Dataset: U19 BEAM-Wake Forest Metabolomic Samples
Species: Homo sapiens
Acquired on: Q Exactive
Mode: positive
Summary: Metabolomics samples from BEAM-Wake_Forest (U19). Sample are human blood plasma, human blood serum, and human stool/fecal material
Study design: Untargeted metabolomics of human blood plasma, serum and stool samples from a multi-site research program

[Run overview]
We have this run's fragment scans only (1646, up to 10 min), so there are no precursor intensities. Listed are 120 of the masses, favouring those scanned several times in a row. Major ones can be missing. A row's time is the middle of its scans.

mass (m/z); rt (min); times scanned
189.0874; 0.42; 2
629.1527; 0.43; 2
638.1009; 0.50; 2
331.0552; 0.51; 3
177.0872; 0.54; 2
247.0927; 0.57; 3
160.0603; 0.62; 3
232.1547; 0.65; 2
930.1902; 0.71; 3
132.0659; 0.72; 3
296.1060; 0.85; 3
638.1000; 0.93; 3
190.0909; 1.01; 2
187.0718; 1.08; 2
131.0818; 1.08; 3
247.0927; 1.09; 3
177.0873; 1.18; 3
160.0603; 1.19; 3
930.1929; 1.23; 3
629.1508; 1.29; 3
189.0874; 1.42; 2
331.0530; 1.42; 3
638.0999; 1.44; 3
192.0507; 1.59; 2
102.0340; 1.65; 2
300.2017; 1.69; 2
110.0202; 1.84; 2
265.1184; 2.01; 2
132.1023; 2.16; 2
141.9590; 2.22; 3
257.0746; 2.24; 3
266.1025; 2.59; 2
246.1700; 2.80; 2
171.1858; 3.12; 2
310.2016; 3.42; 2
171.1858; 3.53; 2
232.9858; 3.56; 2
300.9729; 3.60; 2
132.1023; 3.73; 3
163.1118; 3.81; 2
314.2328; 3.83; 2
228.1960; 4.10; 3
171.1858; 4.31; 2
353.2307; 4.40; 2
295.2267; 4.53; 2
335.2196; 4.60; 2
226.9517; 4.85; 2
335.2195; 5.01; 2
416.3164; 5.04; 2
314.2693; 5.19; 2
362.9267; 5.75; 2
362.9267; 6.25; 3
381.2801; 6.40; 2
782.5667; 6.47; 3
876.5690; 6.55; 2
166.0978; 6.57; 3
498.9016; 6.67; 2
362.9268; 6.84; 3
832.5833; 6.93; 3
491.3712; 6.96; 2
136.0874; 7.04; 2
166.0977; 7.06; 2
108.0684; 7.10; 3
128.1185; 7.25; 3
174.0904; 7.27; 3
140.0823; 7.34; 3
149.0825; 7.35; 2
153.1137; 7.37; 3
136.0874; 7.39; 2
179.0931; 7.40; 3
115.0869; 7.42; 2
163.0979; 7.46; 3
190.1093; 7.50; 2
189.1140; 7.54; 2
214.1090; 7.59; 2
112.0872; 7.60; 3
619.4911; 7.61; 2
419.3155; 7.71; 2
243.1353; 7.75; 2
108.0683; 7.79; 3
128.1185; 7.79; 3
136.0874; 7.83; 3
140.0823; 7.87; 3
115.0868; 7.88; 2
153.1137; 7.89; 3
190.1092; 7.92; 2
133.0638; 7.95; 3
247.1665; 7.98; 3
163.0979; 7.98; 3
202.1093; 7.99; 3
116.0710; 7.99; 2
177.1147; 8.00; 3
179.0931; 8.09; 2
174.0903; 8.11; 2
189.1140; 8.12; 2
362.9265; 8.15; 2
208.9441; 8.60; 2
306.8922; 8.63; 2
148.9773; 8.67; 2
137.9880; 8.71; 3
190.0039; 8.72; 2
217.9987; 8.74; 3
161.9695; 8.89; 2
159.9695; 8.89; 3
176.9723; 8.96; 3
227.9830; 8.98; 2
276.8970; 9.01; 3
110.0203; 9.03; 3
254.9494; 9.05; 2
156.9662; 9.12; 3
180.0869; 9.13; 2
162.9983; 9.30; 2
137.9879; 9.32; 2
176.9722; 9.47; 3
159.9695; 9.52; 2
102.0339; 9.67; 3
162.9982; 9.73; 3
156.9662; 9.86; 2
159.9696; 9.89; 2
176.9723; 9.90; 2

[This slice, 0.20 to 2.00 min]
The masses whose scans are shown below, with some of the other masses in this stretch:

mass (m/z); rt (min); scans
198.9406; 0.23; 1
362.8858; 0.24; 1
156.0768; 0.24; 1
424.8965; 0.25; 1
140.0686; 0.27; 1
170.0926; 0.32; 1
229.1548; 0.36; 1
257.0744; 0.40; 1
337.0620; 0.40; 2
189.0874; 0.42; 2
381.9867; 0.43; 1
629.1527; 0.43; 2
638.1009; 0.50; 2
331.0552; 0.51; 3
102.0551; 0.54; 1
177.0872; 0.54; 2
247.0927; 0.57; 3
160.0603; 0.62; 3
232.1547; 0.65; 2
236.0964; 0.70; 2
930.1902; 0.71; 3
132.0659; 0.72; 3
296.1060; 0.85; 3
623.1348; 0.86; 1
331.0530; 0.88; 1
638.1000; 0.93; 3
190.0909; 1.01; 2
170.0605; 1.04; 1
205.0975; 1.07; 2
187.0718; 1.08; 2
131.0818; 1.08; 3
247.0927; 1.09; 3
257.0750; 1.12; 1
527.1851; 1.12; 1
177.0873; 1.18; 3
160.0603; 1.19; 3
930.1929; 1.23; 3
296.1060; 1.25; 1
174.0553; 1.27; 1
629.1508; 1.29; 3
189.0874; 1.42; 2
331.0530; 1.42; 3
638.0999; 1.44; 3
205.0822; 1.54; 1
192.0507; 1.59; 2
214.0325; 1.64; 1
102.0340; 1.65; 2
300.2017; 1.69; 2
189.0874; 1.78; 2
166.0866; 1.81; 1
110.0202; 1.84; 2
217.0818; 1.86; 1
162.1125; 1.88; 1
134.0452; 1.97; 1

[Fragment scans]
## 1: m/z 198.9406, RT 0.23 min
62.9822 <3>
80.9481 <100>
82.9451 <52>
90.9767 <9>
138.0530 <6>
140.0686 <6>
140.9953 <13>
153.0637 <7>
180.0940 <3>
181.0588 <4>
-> Reads as inorganic or metal-containing ion.

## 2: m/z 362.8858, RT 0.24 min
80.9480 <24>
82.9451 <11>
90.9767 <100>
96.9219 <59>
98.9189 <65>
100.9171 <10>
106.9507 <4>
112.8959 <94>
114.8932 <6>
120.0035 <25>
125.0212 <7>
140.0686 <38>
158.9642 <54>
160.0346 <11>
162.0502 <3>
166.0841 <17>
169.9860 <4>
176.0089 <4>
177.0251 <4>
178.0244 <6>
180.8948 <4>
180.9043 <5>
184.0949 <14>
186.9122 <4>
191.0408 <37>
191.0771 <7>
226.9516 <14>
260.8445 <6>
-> Reads as inorganic or metal-containing ion.

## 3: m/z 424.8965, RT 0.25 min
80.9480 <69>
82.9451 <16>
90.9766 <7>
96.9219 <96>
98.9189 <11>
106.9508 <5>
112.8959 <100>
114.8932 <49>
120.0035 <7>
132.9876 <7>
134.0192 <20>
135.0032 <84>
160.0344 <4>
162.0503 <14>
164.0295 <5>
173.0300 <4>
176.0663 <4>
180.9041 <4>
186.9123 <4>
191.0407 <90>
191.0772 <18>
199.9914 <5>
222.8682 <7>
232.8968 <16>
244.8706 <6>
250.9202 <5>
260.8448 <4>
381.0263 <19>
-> Reads as inorganic or metal-containing ion.

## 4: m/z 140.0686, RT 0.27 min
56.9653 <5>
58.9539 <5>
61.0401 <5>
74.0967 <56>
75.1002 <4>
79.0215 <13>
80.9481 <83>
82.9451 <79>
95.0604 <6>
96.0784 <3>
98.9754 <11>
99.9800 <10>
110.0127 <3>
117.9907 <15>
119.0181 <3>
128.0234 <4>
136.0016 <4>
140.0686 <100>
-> Low-mass fragments fit 95.0604 C5H7N2+. No formula scored well. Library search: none.

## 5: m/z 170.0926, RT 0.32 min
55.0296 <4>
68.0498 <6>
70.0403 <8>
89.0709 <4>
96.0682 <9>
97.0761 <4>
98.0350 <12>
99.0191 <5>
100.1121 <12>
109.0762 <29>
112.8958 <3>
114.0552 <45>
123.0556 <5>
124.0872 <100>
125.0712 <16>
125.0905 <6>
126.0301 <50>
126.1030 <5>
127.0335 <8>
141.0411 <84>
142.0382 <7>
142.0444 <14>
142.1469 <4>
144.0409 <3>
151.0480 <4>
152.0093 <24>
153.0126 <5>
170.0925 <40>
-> Tentatively 1-Methyl-L-histidine, Cn1cnc(CC(N)C(=O)O)c1 (C7H11N3O2, [M+H]+).
Fragment ions:
  55.0296 C2H3N2+
  68.0498 C4H6N+
  97.0761 C5H9N2+
  98.0350 C3H4N3O+
  99.0191 C3H3N2O2+
  109.0762 C6H9N2+
  114.0552 C5H8NO2+
  123.0556 C6H7N2O+
  124.0872 C6H10N3+
  125.0712 C6H9N2O+
  126.0301 C4H4N3O2+
  126.1030 C6H12N3+
  170.0925 precursor
Candidates for C7H11N3O2 [M+H]+, with the chance of each:
  1-Methyl-L-histidine, Cn1cnc(CC(N)C(=O)O)c1: 0.51
  3-methylhistidine, Cn1cncc1CC(N)C(=O)O: 0.28
  none of these: 0.21

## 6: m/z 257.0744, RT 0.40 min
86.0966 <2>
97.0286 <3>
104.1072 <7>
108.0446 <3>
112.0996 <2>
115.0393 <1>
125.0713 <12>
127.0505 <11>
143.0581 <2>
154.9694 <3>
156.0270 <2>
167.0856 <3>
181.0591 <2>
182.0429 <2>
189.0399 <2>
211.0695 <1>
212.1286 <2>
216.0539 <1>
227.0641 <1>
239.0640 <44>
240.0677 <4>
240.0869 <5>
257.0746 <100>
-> Tentatively Ethylenediaminetriacetic acid, O=C(O)CNCCN(CC(=O)O)CC(=O)O (C8H14N2O6, [M+Na]+).
Fragment ions:
  86.0966 C5H12N+
  97.0286 C5H5O2+
  104.1072 C5H14NO+
  108.0446 C6H6NO+
  125.0713 C6H9N2O+
  127.0505 C5H7N2O2+
  154.9694 C2N2NaO5+
  156.0270 C4H7NNaO4+
  182.0429 C6H9NNaO4+
  189.0399 C7H9O6+
  239.0640 C8H12N2NaO5+
  257.0746 precursor
Candidates for C8H14N2O6 [M+Na]+, with the chance of each:
  Ethylenediaminetriacetic acid, O=C(O)CNCCN(CC(=O)O)CC(=O)O: 0.56
  none of these: 0.44

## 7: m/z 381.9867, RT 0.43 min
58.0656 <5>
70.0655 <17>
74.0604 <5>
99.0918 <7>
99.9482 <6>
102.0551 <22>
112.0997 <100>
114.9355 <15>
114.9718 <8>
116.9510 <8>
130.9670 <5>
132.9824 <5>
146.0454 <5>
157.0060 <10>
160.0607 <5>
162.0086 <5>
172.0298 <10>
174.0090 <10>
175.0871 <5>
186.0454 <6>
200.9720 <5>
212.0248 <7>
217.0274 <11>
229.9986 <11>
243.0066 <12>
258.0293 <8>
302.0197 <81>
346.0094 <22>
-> Reads as iron adduct ion (FeC13H12NO9+).

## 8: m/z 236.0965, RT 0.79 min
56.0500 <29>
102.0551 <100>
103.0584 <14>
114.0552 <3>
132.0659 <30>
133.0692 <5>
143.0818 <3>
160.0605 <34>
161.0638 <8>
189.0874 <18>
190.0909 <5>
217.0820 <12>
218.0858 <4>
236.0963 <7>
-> Tentatively Ethylenediaminetriacetic acid, O=C(O)CNCCN(CC(=O)O)CC(=O)O (C8H14N2O6, [M+H]+). The selected precursor is its M+1 isotope peak.

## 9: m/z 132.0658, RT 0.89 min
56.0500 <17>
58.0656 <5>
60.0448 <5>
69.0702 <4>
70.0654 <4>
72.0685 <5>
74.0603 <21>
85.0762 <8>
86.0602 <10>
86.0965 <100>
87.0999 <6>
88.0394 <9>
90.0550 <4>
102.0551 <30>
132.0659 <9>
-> Best ion formula, uncertain: C5H10NO3+. Much of the strong signal is not assigned to this ion.

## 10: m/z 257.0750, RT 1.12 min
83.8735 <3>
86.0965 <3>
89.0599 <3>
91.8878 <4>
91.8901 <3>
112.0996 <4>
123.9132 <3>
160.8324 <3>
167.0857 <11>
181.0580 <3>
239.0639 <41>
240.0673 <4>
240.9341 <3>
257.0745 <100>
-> Ion C14H13N2OS+, likely [M+H]+ of C14H12N2OS; structure open. This scan alone may not settle the call.
Fragment ions:
  167.0857 C13H11+
  239.0639 C14H11N2S+
  257.0745 precursor
Candidates for C14H12N2OS [M+H]+, with the chance of each:
  [2-amino-5-(1,3-benzothiazol-2-yl)phenyl]methanol, Nc1ccc(-c2nc3ccccc3s2)cc1CO: 0.08
  OCc1nc2ccc(Sc3ccccc3)cc2[nH]1 (in silico): 0.07
  none of these: 0.85

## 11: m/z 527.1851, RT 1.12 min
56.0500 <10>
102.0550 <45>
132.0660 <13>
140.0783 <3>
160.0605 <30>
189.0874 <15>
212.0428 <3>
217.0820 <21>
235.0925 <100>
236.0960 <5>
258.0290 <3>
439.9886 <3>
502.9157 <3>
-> Low-mass fragments fit 160.0605 C6H10NO4+, 132.0660 C5H10NO3+, 102.0550 C4H8NO2+, 56.0500 C3H6N+. No formula scored well. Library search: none.

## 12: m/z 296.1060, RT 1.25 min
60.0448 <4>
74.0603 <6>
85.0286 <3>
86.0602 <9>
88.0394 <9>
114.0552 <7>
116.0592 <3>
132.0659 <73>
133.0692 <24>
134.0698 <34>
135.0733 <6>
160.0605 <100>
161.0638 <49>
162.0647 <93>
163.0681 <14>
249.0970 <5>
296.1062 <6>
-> Low-mass fragments fit 132.0659 C5H10NO3+, 114.0552 C5H8NO2+, 88.0394 C3H6NO2+, 86.0602 C4H8NO+, 74.0603 C3H8NO+. No formula scored well. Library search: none.

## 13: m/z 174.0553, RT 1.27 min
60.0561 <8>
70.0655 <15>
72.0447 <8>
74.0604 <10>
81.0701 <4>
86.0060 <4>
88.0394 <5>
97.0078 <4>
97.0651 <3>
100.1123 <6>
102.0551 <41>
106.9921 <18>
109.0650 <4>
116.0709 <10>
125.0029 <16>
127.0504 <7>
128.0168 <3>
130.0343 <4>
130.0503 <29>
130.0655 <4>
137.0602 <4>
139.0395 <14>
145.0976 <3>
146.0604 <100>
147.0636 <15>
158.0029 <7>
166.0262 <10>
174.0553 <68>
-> Ion C10H8NO2+, likely [M+H]+ of C10H7NO2; structure open.

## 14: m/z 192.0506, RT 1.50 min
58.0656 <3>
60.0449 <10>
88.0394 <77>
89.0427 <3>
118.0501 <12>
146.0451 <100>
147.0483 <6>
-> Likely Nitrilotriacetic acid, O=C(O)CN(CC(=O)O)CC(=O)O (C6H9NO6, [M+H]+). Class: Carboxylic acids and derivatives.
Fragment ions:
  60.0449 C2H6NO+
  88.0394 C3H6NO2+
  118.0501 C4H8NO3+
  146.0451 C5H8NO4+
Candidates for C6H9NO6 [M+H]+, with the chance of each:
  Nitrilotriacetic acid, O=C(O)CN(CC(=O)O)CC(=O)O: 0.88
  none of these: 0.12

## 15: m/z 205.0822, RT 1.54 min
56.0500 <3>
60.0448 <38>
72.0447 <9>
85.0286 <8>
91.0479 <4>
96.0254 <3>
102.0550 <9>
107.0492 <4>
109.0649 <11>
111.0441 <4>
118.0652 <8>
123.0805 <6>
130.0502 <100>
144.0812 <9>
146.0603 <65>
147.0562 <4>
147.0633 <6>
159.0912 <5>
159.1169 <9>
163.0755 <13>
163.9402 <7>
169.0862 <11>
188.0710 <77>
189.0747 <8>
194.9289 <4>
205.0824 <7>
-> Best ion formula, uncertain: C7H13N2O5+. Much of the strong signal is not assigned to this ion.

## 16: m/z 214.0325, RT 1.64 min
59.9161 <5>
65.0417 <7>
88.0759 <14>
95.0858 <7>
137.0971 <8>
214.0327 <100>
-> Elutes with scan 14, and the two masses fit one molecule, C6H9NO6, as [M+H]+ there and [M+Na]+ here. So this ion is probably C6H9NNaO6+.

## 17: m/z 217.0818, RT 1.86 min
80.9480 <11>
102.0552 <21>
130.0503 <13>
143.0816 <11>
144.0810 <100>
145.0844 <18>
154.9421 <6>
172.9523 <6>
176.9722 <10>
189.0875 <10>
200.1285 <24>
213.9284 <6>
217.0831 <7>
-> The ion is C8H13N2O5+. This scan alone may not settle the call. Much of the strong signal is not assigned to this ion.

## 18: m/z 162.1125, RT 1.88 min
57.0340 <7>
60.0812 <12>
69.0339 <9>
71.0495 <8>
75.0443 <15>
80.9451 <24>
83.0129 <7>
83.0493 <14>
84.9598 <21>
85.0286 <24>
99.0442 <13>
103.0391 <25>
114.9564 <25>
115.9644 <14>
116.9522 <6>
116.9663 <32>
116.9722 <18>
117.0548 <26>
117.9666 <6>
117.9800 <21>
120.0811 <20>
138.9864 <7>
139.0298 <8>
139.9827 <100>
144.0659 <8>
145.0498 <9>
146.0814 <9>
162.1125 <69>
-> The ion is C7H16NO3+. Much of the strong signal is not assigned to this ion.

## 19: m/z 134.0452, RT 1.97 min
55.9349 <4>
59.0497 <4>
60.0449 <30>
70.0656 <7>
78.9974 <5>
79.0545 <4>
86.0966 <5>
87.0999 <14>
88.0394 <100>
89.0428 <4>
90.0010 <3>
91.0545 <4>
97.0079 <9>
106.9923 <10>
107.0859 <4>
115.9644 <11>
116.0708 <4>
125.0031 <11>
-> Likely Iminodiacetic acid, O=C(O)CNCC(=O)O (C4H7NO4, [M+H]+).
Fragment ions:
  60.0449 C2H6NO+
  88.0394 C3H6NO2+
Candidates for C4H7NO4 [M+H]+, with the chance of each:
  Iminodiacetic acid, O=C(O)CNCC(=O)O: 0.80
  none of these: 0.20

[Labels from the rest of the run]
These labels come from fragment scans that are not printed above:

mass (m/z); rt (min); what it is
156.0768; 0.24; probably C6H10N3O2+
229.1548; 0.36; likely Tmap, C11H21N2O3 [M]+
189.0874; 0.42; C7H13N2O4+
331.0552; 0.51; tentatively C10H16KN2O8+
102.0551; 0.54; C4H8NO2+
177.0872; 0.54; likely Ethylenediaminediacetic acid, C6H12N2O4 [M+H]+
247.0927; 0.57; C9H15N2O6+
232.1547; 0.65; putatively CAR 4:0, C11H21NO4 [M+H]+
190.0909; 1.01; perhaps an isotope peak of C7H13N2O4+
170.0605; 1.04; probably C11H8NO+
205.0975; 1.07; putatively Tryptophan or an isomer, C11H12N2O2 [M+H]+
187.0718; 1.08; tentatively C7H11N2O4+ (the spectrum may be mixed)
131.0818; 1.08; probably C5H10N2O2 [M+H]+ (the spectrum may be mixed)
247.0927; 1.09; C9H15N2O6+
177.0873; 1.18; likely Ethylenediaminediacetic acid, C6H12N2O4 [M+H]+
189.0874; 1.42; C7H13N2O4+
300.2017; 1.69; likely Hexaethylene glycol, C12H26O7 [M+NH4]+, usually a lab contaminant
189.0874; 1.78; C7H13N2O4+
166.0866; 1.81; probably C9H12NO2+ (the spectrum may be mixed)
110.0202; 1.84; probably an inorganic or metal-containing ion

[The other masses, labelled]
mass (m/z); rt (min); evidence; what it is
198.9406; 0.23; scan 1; probably an inorganic or metal-containing ion
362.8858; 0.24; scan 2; probably an inorganic or metal-containing ion
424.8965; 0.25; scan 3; probably an inorganic or metal-containing ion
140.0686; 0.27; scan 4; unlabelled
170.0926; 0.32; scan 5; tentatively 1-Methyl-L-histidine, C7H11N3O2 [M+H]+
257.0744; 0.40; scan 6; tentatively Ethylenediaminetriacetic acid, C8H14N2O6 [M+Na]+
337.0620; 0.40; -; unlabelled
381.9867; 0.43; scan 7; probably an iron adduct ion
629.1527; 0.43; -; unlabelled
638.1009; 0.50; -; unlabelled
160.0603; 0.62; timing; probably [M+H-NH3]+ of the molecule that gives 177.0872 (likely Ethylenediaminediacetic acid)
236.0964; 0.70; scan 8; perhaps an isotope peak of C8H15N2O6+
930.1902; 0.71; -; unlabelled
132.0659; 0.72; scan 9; tentatively C5H10NO3+ (the spectrum may be mixed)
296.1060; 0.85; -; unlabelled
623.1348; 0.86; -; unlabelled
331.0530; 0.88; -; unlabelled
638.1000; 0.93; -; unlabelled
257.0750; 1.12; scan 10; probably C14H12N2OS [M+H]+
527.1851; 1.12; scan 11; unlabelled
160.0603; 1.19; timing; probably [M+H-NH3]+ of the molecule that gives 177.0873 (likely Ethylenediaminediacetic acid)
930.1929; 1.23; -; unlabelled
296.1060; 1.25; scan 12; unlabelled
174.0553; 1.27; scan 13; probably C10H7NO2 [M+H]+
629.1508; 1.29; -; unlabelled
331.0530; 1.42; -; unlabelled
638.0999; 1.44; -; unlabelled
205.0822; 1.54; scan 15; tentatively C7H13N2O5+ (the spectrum may be mixed)
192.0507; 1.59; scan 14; likely Nitrilotriacetic acid, C6H9NO6 [M+H]+, usually a lab contaminant
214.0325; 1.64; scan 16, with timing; probably [M+Na]+ of the molecule that gives 192.0507 (likely Nitrilotriacetic acid), usually a lab contaminant
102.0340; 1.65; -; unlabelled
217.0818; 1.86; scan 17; probably C8H13N2O5+ (the spectrum may be mixed)
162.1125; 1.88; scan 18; probably C7H16NO3+ (the spectrum may be mixed)
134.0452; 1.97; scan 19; likely Iminodiacetic acid, C4H7NO4 [M+H]+

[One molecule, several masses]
- At 0.54 min, 2 masses probably come from one molecule, likely Ethylenediaminediacetic acid (C6H12N2O4): 177.0872 [M+H]+ and 160.0603 [M+H-NH3]+.
- At 1.18 min, 2 masses probably come from one molecule, likely Ethylenediaminediacetic acid (C6H12N2O4): 177.0873 [M+H]+ and 160.0603 [M+H-NH3]+.
- At 1.59 min, 2 masses probably come from one molecule, likely Nitrilotriacetic acid (C6H9NO6), usually a lab contaminant: 192.0507 [M+H]+ and 214.0325 [M+Na]+.